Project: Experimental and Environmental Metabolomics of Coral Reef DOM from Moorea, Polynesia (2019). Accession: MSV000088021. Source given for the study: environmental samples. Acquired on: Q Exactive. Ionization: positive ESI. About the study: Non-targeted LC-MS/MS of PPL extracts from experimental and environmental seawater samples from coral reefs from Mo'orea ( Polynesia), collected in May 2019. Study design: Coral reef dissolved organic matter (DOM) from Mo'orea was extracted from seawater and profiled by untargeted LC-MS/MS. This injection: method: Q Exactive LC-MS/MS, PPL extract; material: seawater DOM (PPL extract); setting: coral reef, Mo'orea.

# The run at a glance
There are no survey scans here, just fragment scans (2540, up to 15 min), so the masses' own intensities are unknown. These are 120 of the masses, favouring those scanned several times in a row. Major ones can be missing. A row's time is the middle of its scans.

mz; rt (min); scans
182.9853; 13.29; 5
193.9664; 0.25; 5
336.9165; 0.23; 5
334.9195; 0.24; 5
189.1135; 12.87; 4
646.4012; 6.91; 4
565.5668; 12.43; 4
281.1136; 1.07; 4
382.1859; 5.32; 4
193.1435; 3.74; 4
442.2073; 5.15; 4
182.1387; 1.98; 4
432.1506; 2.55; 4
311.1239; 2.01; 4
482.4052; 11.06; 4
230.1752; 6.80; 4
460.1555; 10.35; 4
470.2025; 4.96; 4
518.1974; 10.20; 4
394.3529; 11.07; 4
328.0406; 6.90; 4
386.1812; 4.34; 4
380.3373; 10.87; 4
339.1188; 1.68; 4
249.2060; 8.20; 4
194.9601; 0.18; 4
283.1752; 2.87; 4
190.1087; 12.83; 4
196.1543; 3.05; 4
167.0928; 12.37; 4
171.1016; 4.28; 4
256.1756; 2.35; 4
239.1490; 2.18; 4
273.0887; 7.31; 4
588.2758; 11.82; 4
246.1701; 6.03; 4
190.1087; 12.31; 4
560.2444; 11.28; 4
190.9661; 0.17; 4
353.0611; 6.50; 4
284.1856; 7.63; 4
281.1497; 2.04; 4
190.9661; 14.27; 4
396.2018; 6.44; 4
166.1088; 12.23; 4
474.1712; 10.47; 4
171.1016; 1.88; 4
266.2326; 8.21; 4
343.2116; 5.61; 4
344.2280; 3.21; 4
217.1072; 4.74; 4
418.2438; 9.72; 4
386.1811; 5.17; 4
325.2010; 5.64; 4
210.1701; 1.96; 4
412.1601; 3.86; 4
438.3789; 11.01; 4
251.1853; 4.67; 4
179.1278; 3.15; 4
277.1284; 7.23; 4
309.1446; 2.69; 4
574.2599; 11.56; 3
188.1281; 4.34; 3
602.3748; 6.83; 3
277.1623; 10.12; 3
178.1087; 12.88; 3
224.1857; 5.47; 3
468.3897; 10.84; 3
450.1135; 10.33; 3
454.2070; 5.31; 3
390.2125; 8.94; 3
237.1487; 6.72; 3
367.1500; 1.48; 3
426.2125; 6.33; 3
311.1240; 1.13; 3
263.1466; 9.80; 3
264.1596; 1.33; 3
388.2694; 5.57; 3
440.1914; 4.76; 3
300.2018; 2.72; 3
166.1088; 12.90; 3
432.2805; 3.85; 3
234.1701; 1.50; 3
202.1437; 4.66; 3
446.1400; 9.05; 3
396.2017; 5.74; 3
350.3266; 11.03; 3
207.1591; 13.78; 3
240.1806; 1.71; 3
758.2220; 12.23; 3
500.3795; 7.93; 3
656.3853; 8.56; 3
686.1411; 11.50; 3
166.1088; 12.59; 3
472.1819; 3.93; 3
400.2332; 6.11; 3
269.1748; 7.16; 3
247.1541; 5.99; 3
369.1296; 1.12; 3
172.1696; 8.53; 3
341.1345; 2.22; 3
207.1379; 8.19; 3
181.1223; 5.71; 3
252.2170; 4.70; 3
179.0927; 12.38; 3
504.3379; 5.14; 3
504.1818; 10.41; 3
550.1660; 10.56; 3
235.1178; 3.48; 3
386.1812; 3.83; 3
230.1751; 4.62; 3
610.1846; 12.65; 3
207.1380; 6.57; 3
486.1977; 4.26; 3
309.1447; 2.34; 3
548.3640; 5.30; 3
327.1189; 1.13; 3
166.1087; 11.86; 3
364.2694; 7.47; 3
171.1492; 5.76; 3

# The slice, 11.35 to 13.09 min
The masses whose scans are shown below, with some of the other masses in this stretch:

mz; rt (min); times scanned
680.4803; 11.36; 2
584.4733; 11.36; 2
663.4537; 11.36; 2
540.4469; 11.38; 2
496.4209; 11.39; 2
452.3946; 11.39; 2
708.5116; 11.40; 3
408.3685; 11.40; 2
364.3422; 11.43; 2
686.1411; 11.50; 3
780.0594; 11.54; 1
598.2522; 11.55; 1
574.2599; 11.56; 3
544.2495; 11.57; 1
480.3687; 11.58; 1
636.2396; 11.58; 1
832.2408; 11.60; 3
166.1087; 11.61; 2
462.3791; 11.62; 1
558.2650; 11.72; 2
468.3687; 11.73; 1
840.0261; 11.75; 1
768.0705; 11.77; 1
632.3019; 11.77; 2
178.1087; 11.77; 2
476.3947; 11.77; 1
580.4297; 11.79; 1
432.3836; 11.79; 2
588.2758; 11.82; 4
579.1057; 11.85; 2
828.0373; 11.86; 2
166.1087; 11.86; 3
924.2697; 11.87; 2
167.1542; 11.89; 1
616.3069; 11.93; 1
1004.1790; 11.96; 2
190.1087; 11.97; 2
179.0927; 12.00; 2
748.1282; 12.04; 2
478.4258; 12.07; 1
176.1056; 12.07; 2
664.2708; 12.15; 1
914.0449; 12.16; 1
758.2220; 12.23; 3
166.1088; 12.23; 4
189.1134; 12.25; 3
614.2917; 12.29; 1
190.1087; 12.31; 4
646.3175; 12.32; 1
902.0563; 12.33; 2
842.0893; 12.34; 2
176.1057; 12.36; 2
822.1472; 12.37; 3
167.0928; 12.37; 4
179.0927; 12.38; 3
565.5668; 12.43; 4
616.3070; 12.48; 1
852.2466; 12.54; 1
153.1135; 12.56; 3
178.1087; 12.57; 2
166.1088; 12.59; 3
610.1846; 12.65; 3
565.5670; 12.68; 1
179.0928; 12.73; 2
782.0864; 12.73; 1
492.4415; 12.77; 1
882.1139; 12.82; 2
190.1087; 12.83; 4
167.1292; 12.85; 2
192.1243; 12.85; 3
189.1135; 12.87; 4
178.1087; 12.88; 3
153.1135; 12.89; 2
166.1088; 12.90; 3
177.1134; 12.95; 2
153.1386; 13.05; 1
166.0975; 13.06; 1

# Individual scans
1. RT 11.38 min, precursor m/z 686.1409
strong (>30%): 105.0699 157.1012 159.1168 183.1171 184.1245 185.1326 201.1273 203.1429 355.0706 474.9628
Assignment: By mass alone: 159.1168 C12H15+, 157.1012 C12H13+, 105.0699 C8H9+.

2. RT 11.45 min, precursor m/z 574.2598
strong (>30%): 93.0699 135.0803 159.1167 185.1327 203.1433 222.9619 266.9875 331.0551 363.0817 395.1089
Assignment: By mass alone: 159.1167 C12H15+, 135.0803 C9H11O+, 93.0699 C7H9+.

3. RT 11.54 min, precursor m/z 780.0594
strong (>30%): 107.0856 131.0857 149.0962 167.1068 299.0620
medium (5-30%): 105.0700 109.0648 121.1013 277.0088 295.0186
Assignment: By mass alone: 167.1068 C10H15O2+, 149.0962 C10H13O+, 131.0857 C10H11+, 121.1013 C9H13+, 109.0648 C7H9O+, 107.0856 C8H11+, 105.0700 C8H9+.

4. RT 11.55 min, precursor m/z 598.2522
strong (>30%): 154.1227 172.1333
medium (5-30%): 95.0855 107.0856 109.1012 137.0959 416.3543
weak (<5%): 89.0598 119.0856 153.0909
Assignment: Ranked ion formulas (unconfirmed): C32H37N3NaO7+, score 0.08. By mass alone: 172.1333 C9H18NO2+, 154.1227 C9H16NO+, 137.0959 C9H13O+, 109.1012 C8H13+, 107.0856 C8H11+, 95.0855 C7H11+.

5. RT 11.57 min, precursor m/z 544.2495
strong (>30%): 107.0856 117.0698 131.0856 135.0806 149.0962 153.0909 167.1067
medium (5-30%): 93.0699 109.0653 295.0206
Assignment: Ranked ion formulas (unconfirmed): C26H43NO7PS+, score 0.17. By mass alone: 167.1067 C10H15O2+, 149.0962 C10H13O+, 135.0806 C9H11O+, 131.0856 C10H11+, 117.0698 C9H9+, 109.0653 C7H9O+, 107.0856 C8H11+, 93.0699 C7H9+.

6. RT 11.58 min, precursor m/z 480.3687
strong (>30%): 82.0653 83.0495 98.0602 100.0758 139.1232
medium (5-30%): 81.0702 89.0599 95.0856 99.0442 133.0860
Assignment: Tentative composition C28H50NO5+. This ion alone may not settle the call.
Peak formulas, by exact mass: 100.0758 C5H10NO+; 99.0442 C5H7O2+; 98.0602 C5H8NO+; 95.0856 C7H11+; 83.0495 C5H7O+; 82.0653 C5H8N+; 81.0702 C6H9+

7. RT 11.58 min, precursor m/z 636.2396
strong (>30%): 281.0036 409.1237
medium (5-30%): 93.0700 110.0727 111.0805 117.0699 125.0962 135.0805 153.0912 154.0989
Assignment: Ranked ion formulas (unconfirmed): C29H38N3O13+, score 0.27. By mass alone: 153.0912 C9H13O2+, 135.0805 C9H11O+, 125.0962 C8H13O+, 117.0699 C9H9+, 111.0805 C7H11O+, 93.0700 C7H9+.

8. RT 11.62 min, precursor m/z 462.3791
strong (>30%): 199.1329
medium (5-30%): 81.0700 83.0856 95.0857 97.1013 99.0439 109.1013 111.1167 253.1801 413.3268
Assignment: Ion C25H52NO6+, likely [M+NH4]+ of C25H48O6; structure open.
Peak formulas, by exact mass: 413.3268 C24H45O5+; 253.1801 C15H25O3+; 199.1329 C11H19O3+; 111.1167 C8H15+; 109.1013 C8H13+; 99.0439 C5H7O2+; 97.1013 C7H13+; 95.0857 C7H11+; 83.0856 C6H11+; 81.0700 C6H9+

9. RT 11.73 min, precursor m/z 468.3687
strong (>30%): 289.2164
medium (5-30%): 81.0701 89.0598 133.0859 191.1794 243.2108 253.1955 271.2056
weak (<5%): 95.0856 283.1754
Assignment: Ion C27H50NO5+, likely [M+NH4]+ of C27H46O5; structure open. Some main peaks are unassigned, so the spectrum may be mixed.

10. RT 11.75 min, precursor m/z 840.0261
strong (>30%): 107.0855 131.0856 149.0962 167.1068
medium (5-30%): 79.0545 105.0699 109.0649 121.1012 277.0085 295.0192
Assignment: By mass alone: 167.1068 C10H15O2+, 149.0962 C10H13O+, 131.0856 C10H11+, 121.1012 C9H13+, 109.0649 C7H9O+, 107.0855 C8H11+, 105.0699 C8H9+, 79.0545 C6H7+.

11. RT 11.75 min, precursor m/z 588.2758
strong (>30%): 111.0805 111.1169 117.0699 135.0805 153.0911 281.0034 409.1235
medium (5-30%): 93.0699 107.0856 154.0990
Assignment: By mass alone: 153.0911 C9H13O2+, 135.0805 C9H11O+, 117.0699 C9H9+, 111.1169 C8H15+, 111.0805 C7H11O+, 107.0856 C8H11+, 93.0699 C7H9+.

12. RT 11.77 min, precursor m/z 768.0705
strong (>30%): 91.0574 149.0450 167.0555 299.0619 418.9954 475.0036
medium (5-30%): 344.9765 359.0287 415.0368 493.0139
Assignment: Likely siloxane background ion.

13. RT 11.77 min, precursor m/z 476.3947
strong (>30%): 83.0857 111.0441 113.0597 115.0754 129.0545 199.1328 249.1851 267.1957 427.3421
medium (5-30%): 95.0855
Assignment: Tentative composition C26H54NO6+.
Peak formulas, by exact mass: 427.3421 C25H47O5+; 249.1851 C16H25O2+; 199.1328 C11H19O3+; 129.0545 C6H9O3+; 115.0754 C6H11O2+; 113.0597 C6H9O2+; 111.0441 C6H7O2+; 95.0855 C7H11+; 83.0857 C6H11+

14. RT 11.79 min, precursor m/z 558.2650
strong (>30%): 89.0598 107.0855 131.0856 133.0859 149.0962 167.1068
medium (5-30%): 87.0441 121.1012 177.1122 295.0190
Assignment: Ranked ion formulas (unconfirmed): C27H45NO7PS+, score 0.10. By mass alone: 167.1068 C10H15O2+, 149.0962 C10H13O+, 133.0859 C6H13O3+, 131.0856 C10H11+, 121.1012 C9H13+, 107.0855 C8H11+, 89.0598 C4H9O2+, 87.0441 C4H7O2+. Possible markers: 133.0859 (polyethylene glycol unit), 89.0598 (polyethylene glycol unit).

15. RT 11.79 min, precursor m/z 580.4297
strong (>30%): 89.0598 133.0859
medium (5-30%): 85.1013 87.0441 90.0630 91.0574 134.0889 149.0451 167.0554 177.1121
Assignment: By mass alone: 133.0859 C6H13O3+, 89.0598 C4H9O2+, 87.0441 C4H7O2+, 85.1013 C6H13+. Possible markers: 133.0859 (polyethylene glycol unit), 89.0598 (polyethylene glycol unit).

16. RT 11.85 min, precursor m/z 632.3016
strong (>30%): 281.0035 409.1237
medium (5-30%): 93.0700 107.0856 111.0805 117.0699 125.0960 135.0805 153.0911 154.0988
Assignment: By mass alone: 153.0911 C9H13O2+, 135.0805 C9H11O+, 125.0960 C8H13O+, 117.0699 C9H9+, 111.0805 C7H11O+, 107.0856 C8H11+, 93.0700 C7H9+.

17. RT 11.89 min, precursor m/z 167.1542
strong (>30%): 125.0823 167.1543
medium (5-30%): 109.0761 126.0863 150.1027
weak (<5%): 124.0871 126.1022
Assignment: By mass alone: 109.0761 C6H9N2+.

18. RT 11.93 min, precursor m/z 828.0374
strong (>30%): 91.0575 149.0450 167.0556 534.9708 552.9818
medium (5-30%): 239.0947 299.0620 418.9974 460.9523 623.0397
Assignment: Likely siloxane background ion.

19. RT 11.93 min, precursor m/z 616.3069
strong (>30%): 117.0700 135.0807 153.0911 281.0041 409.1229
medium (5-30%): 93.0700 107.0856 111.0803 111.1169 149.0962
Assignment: By mass alone: 153.0911 C9H13O2+, 149.0962 C10H13O+, 135.0807 C9H11O+, 117.0700 C9H9+, 111.1169 C8H15+, 111.0803 C7H11O+, 107.0856 C8H11+, 93.0700 C7H9+.

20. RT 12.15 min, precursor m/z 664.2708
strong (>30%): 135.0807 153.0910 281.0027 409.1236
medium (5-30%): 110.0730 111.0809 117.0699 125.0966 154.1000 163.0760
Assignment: By mass alone: 153.0910 C9H13O2+, 135.0807 C9H11O+, 125.0966 C8H13O+, 117.0699 C9H9+, 111.0809 C7H11O+.

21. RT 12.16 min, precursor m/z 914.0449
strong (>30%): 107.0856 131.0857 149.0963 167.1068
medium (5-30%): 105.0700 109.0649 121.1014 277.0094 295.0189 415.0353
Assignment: By mass alone: 167.1068 C10H15O2+, 149.0963 C10H13O+, 131.0857 C10H11+, 121.1014 C9H13+, 109.0649 C7H9O+, 107.0856 C8H11+, 105.0700 C8H9+.

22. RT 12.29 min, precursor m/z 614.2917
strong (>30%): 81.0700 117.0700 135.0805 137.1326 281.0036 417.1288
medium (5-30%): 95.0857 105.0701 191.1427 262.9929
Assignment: By mass alone: 137.1326 C10H17+, 135.0805 C9H11O+, 117.0700 C9H9+, 105.0701 C8H9+, 95.0857 C7H11+, 81.0700 C6H9+.

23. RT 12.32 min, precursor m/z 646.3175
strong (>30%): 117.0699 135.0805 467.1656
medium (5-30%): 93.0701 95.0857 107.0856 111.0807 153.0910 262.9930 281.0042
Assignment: By mass alone: 135.0805 C9H11O+, 117.0699 C9H9+, 111.0807 C7H11O+, 107.0856 C8H11+, 95.0857 C7H11+, 93.0701 C7H9+.

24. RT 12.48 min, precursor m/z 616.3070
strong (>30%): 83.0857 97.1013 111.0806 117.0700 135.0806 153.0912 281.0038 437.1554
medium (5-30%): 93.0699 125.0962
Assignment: By mass alone: 153.0912 C9H13O2+, 135.0806 C9H11O+, 125.0962 C8H13O+, 117.0700 C9H9+, 111.0806 C7H11O+, 97.1013 C7H13+, 93.0699 C7H9+, 83.0857 C6H11+.

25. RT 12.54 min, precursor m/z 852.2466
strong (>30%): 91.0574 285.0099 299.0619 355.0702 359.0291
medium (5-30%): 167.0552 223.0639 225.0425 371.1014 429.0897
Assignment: Likely siloxane background ion.

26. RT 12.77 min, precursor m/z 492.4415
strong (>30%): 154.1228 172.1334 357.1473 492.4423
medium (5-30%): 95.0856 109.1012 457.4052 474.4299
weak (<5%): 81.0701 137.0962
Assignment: Tentative composition C31H58NO3+.
Peak formulas, by exact mass: 492.4423 C31H58NO3+ precursor; 474.4299 C31H56NO2+ (loss of H2O); 457.4052 C31H53O2+ (loss of H2O + NH3); 172.1334 C9H18NO2+; 154.1228 C9H16NO+; 137.0962 C9H13O+; 109.1012 C8H13+; 95.0856 C7H11+; 81.0701 C6H9+

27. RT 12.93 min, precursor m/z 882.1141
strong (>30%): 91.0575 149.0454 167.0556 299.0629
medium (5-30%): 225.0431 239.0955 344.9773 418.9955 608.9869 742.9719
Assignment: Likely siloxane background ion.

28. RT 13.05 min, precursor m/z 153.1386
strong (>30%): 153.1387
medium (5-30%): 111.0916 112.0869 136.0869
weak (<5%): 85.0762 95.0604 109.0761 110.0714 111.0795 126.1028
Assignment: Tentative composition C9H17N2+. This ion alone may not settle the call.

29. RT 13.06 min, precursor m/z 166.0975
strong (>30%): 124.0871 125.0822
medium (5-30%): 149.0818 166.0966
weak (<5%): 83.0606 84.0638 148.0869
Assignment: Ion C8H12N3O+, likely [M+H]+ of C8H11N3O; structure open.

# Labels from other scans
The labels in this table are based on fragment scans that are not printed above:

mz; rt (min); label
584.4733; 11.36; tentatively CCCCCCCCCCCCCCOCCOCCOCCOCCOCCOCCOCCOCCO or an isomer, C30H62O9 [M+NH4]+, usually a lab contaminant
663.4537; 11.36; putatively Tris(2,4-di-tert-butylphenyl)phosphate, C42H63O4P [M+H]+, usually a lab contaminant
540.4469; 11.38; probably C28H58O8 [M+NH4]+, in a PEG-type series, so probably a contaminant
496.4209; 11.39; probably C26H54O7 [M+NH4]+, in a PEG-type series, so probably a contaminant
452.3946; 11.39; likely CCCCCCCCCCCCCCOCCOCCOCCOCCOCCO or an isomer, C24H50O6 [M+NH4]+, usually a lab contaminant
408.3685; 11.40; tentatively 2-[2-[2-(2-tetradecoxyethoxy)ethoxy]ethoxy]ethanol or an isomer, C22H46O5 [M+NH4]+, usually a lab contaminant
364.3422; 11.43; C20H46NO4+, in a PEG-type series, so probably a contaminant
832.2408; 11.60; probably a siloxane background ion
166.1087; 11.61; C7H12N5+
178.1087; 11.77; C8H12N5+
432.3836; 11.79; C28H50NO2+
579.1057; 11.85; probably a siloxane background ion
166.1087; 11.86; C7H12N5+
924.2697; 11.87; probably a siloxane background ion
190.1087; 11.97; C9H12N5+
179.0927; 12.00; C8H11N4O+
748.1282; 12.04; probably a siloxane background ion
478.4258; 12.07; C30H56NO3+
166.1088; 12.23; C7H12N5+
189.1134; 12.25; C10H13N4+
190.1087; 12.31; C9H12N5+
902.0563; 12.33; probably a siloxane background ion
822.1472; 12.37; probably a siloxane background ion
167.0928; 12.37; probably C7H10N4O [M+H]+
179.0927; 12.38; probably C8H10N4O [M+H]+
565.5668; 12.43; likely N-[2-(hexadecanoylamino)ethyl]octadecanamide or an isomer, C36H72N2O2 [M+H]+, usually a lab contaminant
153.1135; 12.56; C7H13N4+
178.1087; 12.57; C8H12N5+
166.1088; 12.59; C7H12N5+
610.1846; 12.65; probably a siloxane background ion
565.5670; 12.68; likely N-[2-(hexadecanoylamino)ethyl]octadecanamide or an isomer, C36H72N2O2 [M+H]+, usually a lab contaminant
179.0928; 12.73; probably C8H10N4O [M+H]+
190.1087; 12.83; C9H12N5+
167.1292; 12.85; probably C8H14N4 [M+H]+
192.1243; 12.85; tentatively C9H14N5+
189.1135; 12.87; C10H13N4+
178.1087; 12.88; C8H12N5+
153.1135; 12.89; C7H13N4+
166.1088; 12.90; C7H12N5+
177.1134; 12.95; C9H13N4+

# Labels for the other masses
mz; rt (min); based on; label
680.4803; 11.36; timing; probably [M+NH4]+ of the molecule that gives 663.4537 (putatively Tris(2,4-di-tert-butylphenyl)phosphate), usually a lab contaminant
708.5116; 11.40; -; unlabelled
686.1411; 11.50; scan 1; unlabelled
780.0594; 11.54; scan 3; unlabelled
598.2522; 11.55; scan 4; unlabelled
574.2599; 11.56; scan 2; unlabelled
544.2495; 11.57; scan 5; unlabelled
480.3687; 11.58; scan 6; tentatively C28H50NO5+
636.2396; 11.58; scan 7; unlabelled
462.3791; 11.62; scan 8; probably C25H48O6 [M+NH4]+
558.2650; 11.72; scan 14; unlabelled
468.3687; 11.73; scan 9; probably C27H46O5 [M+NH4]+ (the spectrum may be mixed)
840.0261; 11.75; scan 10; unlabelled
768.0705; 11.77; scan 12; probably a siloxane background ion
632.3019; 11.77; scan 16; unlabelled
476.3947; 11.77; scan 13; tentatively C26H54NO6+
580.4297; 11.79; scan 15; unlabelled
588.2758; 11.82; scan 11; unlabelled
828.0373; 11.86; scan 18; probably a siloxane background ion
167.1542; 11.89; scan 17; unlabelled
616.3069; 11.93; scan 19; unlabelled
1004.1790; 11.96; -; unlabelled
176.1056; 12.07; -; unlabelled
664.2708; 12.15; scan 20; unlabelled
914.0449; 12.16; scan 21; unlabelled
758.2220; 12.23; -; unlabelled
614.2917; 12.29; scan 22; unlabelled
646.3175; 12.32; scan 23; unlabelled
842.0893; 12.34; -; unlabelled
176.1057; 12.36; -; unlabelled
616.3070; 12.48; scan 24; unlabelled
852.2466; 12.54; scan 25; probably a siloxane background ion
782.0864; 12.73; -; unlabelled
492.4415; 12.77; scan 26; tentatively C31H58NO3+
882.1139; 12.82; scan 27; probably a siloxane background ion
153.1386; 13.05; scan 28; tentatively C9H17N2+
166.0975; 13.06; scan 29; probably C8H11N3O [M+H]+

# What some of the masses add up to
- At 11.36 min, 2 masses probably come from one molecule, putatively Tris(2,4-di-tert-butylphenyl)phosphate (C42H63O4P), usually a lab contaminant: 663.4537 [M+H]+ and 680.4803 [M+NH4]+.